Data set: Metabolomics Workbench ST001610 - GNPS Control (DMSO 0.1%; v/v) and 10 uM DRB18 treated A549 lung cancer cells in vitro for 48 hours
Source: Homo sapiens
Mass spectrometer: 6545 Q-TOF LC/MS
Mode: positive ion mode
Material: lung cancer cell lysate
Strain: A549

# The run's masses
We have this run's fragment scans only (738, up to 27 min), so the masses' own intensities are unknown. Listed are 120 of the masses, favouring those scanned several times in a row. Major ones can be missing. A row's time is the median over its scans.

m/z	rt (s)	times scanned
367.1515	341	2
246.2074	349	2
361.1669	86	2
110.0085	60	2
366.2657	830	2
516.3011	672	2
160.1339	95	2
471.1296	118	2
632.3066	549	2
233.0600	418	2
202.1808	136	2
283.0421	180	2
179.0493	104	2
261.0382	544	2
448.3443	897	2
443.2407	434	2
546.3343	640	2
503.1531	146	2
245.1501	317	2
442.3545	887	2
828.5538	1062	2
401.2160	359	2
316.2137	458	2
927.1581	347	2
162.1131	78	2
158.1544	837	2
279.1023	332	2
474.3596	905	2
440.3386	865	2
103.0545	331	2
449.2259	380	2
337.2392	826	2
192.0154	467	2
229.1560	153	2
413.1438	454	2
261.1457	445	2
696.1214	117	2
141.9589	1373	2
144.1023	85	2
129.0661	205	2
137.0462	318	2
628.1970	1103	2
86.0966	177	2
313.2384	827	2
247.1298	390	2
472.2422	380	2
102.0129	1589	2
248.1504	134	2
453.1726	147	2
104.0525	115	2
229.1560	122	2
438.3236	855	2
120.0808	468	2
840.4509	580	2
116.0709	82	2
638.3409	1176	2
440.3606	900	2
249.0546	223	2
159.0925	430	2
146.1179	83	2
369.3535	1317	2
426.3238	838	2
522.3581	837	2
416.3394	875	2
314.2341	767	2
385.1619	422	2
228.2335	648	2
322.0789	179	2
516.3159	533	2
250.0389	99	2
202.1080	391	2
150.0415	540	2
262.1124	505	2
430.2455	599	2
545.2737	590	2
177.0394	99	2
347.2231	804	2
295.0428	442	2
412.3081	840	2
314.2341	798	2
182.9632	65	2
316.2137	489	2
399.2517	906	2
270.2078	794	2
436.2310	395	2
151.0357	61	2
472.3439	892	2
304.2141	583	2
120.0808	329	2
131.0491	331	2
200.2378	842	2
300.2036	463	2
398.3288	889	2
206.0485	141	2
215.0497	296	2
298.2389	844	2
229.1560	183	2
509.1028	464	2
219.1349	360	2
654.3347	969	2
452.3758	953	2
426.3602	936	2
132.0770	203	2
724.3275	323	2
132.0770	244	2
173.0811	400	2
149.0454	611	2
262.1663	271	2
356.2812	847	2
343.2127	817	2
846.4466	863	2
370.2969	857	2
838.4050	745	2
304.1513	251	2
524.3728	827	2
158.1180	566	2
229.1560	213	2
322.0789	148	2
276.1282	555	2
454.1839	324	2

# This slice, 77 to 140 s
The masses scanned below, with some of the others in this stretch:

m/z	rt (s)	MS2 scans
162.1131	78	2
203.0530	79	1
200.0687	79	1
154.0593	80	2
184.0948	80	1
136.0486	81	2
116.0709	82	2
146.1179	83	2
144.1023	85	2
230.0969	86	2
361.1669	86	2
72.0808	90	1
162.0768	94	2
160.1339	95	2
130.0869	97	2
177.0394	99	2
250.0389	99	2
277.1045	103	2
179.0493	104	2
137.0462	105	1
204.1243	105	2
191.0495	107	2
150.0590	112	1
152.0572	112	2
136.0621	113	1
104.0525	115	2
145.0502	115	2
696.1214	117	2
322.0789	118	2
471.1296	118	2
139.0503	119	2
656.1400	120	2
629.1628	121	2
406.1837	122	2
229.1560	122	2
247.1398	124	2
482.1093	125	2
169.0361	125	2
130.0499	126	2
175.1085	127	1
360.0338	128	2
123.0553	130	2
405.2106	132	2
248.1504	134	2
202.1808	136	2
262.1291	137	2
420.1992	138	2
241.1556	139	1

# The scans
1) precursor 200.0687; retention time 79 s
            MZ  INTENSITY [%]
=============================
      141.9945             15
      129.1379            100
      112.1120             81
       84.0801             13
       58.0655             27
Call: Low-mass fragments fit 58.0655 C3H8N+. No confident formula. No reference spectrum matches.

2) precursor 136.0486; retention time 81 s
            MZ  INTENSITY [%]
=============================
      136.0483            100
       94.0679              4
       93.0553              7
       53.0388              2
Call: Tentative composition C4H7N3NaO+. This ion alone may not settle the call.

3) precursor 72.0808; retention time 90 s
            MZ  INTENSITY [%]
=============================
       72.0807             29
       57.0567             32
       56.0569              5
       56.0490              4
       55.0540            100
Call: Composition C4H10N+; not identified further.
Fragment ions:
72.0807 C4H10N+ precursor
55.0540 C4H7+ (NH3 lost)

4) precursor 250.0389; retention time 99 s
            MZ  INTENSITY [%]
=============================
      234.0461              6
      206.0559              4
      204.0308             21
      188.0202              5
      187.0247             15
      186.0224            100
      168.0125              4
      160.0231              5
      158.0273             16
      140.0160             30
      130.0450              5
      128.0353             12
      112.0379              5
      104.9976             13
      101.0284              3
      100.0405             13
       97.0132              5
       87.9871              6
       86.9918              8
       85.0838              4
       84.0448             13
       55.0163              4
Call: Ion C8H12NO6S+, likely [M+H]+ of C8H11NO6S; structure open. Likely class: Carboxylic acids and derivatives. A better scan would help confirm this.
Possible structures for C8H11NO6S [M+H]+ (probability):
2-(2-carboxyethyl)-1,3-thiazolidine-2,4-dicarboxylic acid, O=C(O)CCC1(C(=O)O)NC(C(=O)O)CS1 0.41
O=C(O)CC(C(=O)O)C1NC(C(=O)O)CS1 (in silico) 0.05
none of these 0.54
Fragment ions:
186.0224 C7H8NO3S+ (CH2O2 + H2O lost)
160.0231 C5H6NO5+ (C3H6OS lost)
158.0273 C6H8NO2S+ (C2H4O4 lost)
140.0160 C6H6NOS+ (C2H6O5 lost)
84.0448 C4H6NO+ (C4H6O5S lost)

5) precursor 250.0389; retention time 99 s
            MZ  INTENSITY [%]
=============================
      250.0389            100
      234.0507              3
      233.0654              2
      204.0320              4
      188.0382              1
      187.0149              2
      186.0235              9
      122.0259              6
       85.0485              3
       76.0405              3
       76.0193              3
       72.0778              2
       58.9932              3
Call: Tentative composition C8H12NO6S+.

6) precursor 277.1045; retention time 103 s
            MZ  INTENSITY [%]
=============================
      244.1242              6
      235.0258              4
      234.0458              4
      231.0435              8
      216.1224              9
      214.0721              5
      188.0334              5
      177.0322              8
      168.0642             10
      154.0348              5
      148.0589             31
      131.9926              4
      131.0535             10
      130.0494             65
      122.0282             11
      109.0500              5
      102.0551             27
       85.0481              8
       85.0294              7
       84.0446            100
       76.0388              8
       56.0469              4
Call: Ion C10H17N2O7+, likely [M+H]+ of C10H16N2O7; structure open. Likely class: Carboxylic acids and derivatives. A better scan would help confirm this.
Possible structures for C10H16N2O7 [M+H]+ (probability):
.gamma.-Glutamyl-L-glutamic Acid, NC(CCC(=O)NC(CCC(=O)O)C(=O)O)C(=O)O 0.43
NC(CCC(=O)O)C(=O)OC(=O)C(N)CCC(=O)O 0.04
none of these 0.53
Fragment ions:
188.0334 C10H6NO3+
154.0348 C3H8NO6+ (C7H9NO lost)
131.9926 C3H2NO5+ (C7H15NO2 lost)
130.0494 C5H8NO3+ (C5H9NO4 lost)
109.0500 C3H9O4+ (C7H8N2O3 lost)
102.0551 C4H8NO2+ (C6H9NO5 lost)
85.0294 C4H5O2+ (C6H12N2O5 lost)
84.0446 C4H6NO+ (C6H11NO6 lost)
76.0388 C2H6NO2+

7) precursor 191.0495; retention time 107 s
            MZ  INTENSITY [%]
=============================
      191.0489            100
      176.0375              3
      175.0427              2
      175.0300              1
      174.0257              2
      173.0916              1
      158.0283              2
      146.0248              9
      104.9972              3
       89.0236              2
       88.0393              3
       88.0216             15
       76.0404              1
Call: Composition C6H11N2O3S+; not identified further. A better scan would help confirm this.

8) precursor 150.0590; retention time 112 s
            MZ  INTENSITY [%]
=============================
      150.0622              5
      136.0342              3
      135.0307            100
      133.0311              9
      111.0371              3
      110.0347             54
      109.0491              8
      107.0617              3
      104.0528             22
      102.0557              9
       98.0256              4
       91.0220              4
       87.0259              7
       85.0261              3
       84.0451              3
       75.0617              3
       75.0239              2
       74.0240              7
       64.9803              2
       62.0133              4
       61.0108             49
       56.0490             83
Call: [M+H]+ of C5H11NO2S: Methionine, CSCCC(N)C(=O)O. Much of the strong signal is not assigned to this ion.

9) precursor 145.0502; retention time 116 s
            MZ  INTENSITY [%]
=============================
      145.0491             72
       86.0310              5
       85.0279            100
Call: Composition C6H9O4+; not identified further.
Fragment ions:
145.0491 C6H9O4+ precursor
85.0279 C4H5O2+ (C2H4O2 lost)

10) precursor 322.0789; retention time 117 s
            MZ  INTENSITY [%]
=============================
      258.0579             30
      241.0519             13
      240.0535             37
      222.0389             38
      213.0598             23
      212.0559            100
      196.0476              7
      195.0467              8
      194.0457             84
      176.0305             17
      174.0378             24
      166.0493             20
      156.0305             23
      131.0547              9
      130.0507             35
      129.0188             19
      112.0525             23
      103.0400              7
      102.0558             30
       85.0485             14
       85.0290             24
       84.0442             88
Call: Ion C11H16NO10+, likely [M+H]+ of C11H15NO10; structure open.
Fragment ions:
222.0389 C10H8NO5+
212.0559 C9H10NO5+ (C2H6O5 lost)
194.0457 C9H8NO4+
166.0493 C8H8NO3+ (C3H8O7 lost)
130.0507 C5H8NO3+ (C6H8O7 lost)
129.0188 C5H5O4+ (C6H11NO6 lost)
102.0558 C4H8NO2+
85.0290 C4H5O2+
84.0442 C4H6NO+

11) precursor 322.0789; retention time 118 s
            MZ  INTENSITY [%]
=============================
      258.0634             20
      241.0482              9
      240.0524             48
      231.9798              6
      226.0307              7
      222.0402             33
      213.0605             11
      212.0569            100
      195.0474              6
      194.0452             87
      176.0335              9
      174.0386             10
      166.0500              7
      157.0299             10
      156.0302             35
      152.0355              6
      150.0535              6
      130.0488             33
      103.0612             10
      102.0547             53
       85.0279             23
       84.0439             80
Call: Low-mass fragments fit 102.0547 C4H8NO2+, 85.0279 C4H5O2+, 84.0439 C4H6NO+. Possible markers: 84.0439 (glutamate or glutamine fragment). No confident formula. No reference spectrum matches.

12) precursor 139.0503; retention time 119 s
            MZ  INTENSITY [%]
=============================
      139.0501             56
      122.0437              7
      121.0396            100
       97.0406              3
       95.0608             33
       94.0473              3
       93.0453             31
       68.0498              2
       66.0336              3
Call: [M+H]+ of Urocanic acid (C6H6N2O2); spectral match. O=C(O)C=Cc1c[nH]cn1. (Organoheterocyclic compounds / Azoles).
Fragment ions:
139.0501 C6H7N2O2+ precursor
121.0396 C6H5N2O+ (H2O lost)
97.0406 C4H5N2O+ (C2H2O lost)
95.0608 C5H7N2+ (CO2 lost)
93.0453 C5H5N2+ (CH2O2 lost)
66.0336 C4H4N+ (C2H3NO2 lost)

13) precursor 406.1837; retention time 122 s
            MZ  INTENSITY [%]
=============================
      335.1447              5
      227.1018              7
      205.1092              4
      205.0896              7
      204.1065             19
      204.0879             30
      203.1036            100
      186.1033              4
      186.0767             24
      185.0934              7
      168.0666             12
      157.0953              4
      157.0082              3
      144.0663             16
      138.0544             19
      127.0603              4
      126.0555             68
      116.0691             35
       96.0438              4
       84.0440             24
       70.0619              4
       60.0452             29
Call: Ion C16H28N3O9+, likely [M+H]+ of C16H27N3O9; structure open.
Possible structures for C16H27N3O9 [M+H]+ (probability):
CC(=O)NC1C(OCC(N)C(=O)N2CCCC2C(=O)O)OC(CO)C(O)C1O (in silico) 0.21
none of these 0.79
Fragment ions:
335.1447 C13H23N2O8+ (C3H5NO lost)
227.1018 C10H15N2O4+ (C6H13NO5 lost)
203.1036 C8H15N2O4+
186.1033 C11H12N3+
186.0767 C8H12NO4+
144.0663 C6H10NO3+
138.0544 C7H8NO2+
126.0555 C6H8NO2+
96.0438 C5H6NO+
84.0440 C4H6NO+
60.0452 C2H6NO+

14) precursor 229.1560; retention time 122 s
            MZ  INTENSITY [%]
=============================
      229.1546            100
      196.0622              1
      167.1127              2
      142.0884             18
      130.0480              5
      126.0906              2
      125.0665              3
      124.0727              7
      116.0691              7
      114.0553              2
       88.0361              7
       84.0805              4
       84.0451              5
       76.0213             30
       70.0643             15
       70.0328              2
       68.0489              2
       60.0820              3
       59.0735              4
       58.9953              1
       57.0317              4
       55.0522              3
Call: Tentative composition C11H21N2O3+. A better scan would help confirm this.

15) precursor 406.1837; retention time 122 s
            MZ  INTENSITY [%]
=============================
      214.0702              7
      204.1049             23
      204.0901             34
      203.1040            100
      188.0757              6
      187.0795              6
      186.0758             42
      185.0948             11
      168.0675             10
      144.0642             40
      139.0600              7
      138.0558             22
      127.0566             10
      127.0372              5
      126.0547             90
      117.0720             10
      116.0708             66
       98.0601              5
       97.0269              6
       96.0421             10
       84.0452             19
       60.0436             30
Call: Ion C16H28N3O9+, likely [M+H]+ of C16H27N3O9; structure open.
Possible structures for C16H27N3O9 [M+H]+ (probability):
CC(=O)NC1C(OCC(N)C(=O)N2CCCC2C(=O)O)OC(CO)C(O)C1O (in silico) 0.21
none of these 0.79
Fragment ions:
214.0702 C9H12NO5+ (C7H16N2O4 lost)
204.0901 C11H12N2O2+•
186.0758 C8H12NO4+
185.0948 C11H11N3+•
168.0675 C11H8N2+•
138.0558 C7H8NO2+
126.0547 C6H8NO2+
116.0708 C5H10NO2+
98.0601 C5H8NO+
84.0452 C4H6NO+
60.0436 C2H6NO+

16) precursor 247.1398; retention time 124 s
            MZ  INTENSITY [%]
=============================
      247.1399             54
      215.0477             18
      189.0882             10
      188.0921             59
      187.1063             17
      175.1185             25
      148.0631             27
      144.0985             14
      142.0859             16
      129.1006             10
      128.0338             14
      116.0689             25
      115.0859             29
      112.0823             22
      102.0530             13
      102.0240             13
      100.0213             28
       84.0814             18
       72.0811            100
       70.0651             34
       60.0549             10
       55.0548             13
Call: Ion C9H19N4O4+, likely [M+H]+ of C9H18N4O4; structure open. Likely class: Carboxylic acids and derivatives.
Possible structures for C9H18N4O4 [M+H]+ (probability):
CC(O)C(=O)NC(CCCNC(=N)N)C(=O)O (in silico) 0.13
none of these 0.87
Fragment ions:
247.1399 C9H19N4O4+ precursor
188.0921 C8H14NO4+ (CH5N3 lost)
175.1185 C6H15N4O2+ (C3H4O2 lost)
148.0631 C8H8N2O+•
142.0859 C7H12NO2+ (C2H7N3O2 lost)
128.0338 C5H6NO3+ (C4H13N3O lost)
115.0859 C5H11N2O+ (C4H8N2O3 lost)
84.0814 C5H10N+ (C4H9N3O4 lost)
72.0811 C4H10N+ (C5H9N3O4 lost)
70.0651 C4H8N+ (C5H11N3O4 lost)
55.0548 C4H7+ (C5H12N4O4 lost)

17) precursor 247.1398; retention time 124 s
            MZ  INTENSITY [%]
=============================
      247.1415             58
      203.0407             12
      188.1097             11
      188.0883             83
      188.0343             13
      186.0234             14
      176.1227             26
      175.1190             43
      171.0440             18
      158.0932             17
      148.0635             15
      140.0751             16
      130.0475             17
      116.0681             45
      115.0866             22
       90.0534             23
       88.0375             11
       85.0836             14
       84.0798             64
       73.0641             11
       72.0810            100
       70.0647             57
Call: Low-mass fragments fit 115.0866 C5H11N2O+, 72.0810 C4H10N+, 70.0647 C4H8N+. Possible markers: 70.0647 (proline immonium). No confident formula. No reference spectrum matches.

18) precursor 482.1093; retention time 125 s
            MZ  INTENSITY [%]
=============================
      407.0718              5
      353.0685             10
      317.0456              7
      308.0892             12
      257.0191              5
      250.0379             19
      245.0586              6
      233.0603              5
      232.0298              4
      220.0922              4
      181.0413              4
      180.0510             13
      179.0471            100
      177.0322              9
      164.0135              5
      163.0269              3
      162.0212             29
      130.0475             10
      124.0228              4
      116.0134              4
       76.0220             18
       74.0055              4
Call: Tentative composition C16H24N3O12S+. Likely class: Carboxylic acids and derivatives.
Fragment ions:
317.0456 C7H13N2O12+ (C9H11NS lost)
250.0379 C8H12NO6S+
245.0586 C9H13N2O4S+
232.0298 C4H10NO10+
220.0922 C7H14N3O5+
177.0322 C5H9N2O3S+
76.0220 C2H6NS+

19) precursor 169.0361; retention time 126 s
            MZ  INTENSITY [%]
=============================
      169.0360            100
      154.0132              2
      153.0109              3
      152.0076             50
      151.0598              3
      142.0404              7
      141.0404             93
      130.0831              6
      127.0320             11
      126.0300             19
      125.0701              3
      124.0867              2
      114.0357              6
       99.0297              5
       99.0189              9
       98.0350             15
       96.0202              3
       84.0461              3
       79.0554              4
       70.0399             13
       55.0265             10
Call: Likely Uric acid, O=c1[nH]c(=O)c2[nH]c(O)nc2[nH]1 (C5H4N4O3, [M+H]+). Likely class: Imidazopyrimidines. A better scan would help confirm this.
Possible structures for C5H4N4O3 [M+H]+ (probability):
Uric acid, O=c1[nH]c(=O)c2[nH]c(O)nc2[nH]1 0.83
2,4-dihydro-1H-pyrazolo[4,3-d]pyrimidine-3,5,7-trione, O=c1[nH]c(=O)c2[nH][nH]c(=O)c2[nH]1 0.03
none of these 0.14
Fragment ions:
169.0360 C5H5N4O3+ precursor
141.0404 C4H5N4O2+ (CO lost)
126.0300 C4H4N3O2+ (HNCO lost)
99.0189 C3H3N2O2+ (C2H2N2O lost)
98.0350 C3H4N3O+ (C2HNO2 lost)

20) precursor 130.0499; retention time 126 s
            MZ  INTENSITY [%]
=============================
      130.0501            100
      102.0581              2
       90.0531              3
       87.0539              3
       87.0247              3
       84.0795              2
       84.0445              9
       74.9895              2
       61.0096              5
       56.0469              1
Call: Tentative composition C5H8NO3+.

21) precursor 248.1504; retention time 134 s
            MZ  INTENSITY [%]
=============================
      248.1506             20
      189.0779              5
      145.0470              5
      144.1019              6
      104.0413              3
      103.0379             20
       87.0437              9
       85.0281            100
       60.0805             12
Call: Lipid CAR 4:0;O (C11H21NO5, [M+H]+), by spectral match. Compound class: acylcarnitine.
Fragment ions:
248.1506 C11H22NO5+ precursor
144.1019 C7H14NO2+ (C4H8O3 lost)
103.0379 C4H7O3+ (C7H15NO2 lost)
85.0281 C4H5O2+ (C7H17NO3 lost)
60.0805 C3H10N+ (C8H12O5 lost)

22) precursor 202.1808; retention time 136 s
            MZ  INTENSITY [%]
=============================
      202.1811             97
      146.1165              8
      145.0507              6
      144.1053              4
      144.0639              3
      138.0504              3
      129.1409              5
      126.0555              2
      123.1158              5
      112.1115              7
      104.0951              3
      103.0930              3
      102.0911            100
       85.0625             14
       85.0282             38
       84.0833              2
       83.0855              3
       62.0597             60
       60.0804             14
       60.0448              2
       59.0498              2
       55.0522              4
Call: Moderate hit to 4-Hydroxy-1-(2-hydroxyethyl)-2,2,6,6-tetramethylpiperidine, CC1(C)CC(O)CC(C)(C)N1CCO; C11H23NO2 as [M+H]+. The formula is firmer than the structure.
Fragment ions:
202.1811 C11H24NO2+ precursor
146.1165 C7H16NO2+ (C4H8 lost)
123.1158 C9H15+
102.0911 C5H12NO+ (C6H12O lost)
83.0855 C6H11+ (C5H13NO2 lost)
62.0597 C2H8NO+ (C9H16O lost)
60.0448 C2H6NO+ (C9H18O lost)
59.0498 C3H7O+ (C8H17NO lost)

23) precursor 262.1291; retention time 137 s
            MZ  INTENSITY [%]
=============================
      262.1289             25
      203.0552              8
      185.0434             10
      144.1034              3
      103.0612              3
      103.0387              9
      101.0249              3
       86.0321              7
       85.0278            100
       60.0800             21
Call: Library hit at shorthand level: CAR 4:1;O2 | C11H19NO6 | [M+H]+.
Fragment ions:
262.1289 C11H20NO6+ precursor
203.0552 C8H11O6+ (C3H9N lost)
185.0434 C8H9O5+
103.0387 C4H7O3+ (C7H13NO3 lost)
85.0278 C4H5O2+ (C7H15NO4 lost)
60.0800 C3H10N+

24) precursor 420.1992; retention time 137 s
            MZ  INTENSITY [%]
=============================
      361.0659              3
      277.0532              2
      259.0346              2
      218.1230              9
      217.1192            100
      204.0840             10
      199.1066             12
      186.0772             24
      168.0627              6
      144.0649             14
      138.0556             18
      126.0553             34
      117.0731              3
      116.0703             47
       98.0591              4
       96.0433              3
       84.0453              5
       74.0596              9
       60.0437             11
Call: Ion C17H30N3O9+, likely [M+H]+ of C17H29N3O9; structure open.
Possible structures for C17H29N3O9 [M+H]+ (probability):
CC(=O)NC1C(OC(C)C(N)C(=O)N2CCCC2C(=O)O)OC(CO)C(O)C1O (in silico) 0.20
none of these 0.80
Fragment ions:
217.1192 C9H17N2O4+
199.1066 C9H15N2O3+
144.0649 C6H10NO3+
138.0556 C7H8NO2+
126.0553 C6H8NO2+
116.0703 C5H10NO2+
84.0453 C4H6NO+
74.0596 C3H8NO+
60.0437 C2H6NO+

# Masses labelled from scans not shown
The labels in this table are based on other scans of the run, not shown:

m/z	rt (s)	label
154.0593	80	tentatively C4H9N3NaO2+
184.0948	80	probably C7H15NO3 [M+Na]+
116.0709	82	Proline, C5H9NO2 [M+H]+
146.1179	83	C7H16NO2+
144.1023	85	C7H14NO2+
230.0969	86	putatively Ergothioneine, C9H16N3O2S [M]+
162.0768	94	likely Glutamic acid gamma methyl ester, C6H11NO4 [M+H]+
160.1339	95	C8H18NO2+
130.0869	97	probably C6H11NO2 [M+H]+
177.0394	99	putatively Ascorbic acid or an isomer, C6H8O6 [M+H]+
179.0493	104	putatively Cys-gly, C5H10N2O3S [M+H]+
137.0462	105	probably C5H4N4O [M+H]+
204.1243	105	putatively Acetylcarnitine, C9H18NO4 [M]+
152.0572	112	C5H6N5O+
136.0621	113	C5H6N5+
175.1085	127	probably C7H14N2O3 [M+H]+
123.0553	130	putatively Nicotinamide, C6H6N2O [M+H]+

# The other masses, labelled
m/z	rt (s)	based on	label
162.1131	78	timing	probably [M+H]+ of the molecule that gives 184.0948 (C7H15NO3)
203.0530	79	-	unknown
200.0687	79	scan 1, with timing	probably [M+K]+ of the molecule that gives 184.0948 (C7H15NO3)
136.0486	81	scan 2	tentatively C4H7N3NaO+
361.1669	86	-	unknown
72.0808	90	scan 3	C4H10N+
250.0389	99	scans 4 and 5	probably C8H11NO6S [M+H]+
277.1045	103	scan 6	probably C10H16N2O7 [M+H]+
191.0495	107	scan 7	probably C6H11N2O3S+
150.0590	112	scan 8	likely Methionine, C5H11NO2S [M+H]+ (the spectrum may be mixed)
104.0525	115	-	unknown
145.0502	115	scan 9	C6H9O4+
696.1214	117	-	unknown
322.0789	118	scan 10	probably C11H15NO10 [M+H]+
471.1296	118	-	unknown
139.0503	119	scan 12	putatively Urocanic acid, C6H6N2O2 [M+H]+
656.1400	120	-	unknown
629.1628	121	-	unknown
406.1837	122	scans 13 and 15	probably C16H27N3O9 [M+H]+
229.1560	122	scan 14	tentatively C11H21N2O3+
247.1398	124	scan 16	probably C9H18N4O4 [M+H]+
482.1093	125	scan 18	tentatively C16H24N3O12S+
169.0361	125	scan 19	likely Uric acid, C5H4N4O3 [M+H]+
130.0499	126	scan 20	tentatively C5H8NO3+
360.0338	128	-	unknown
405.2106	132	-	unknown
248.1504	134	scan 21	putatively CAR 4:0;O, C11H21NO5 [M+H]+
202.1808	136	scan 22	tentatively 4-Hydroxy-1-(2-hydroxyethyl)-2,2,6,6-tetramethylpiperidine or an isomer, C11H23NO2 [M+H]+, usually a lab contaminant
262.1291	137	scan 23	putatively CAR 4:1;O2, C11H19NO6 [M+H]+
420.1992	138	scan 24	probably C17H29N3O9 [M+H]+
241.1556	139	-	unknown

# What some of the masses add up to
- At 80 s, 3 masses probably come from one molecule, C7H15NO3: 184.0948 [M+Na]+, 162.1131 [M+H]+ and 200.0687 [M+K]+.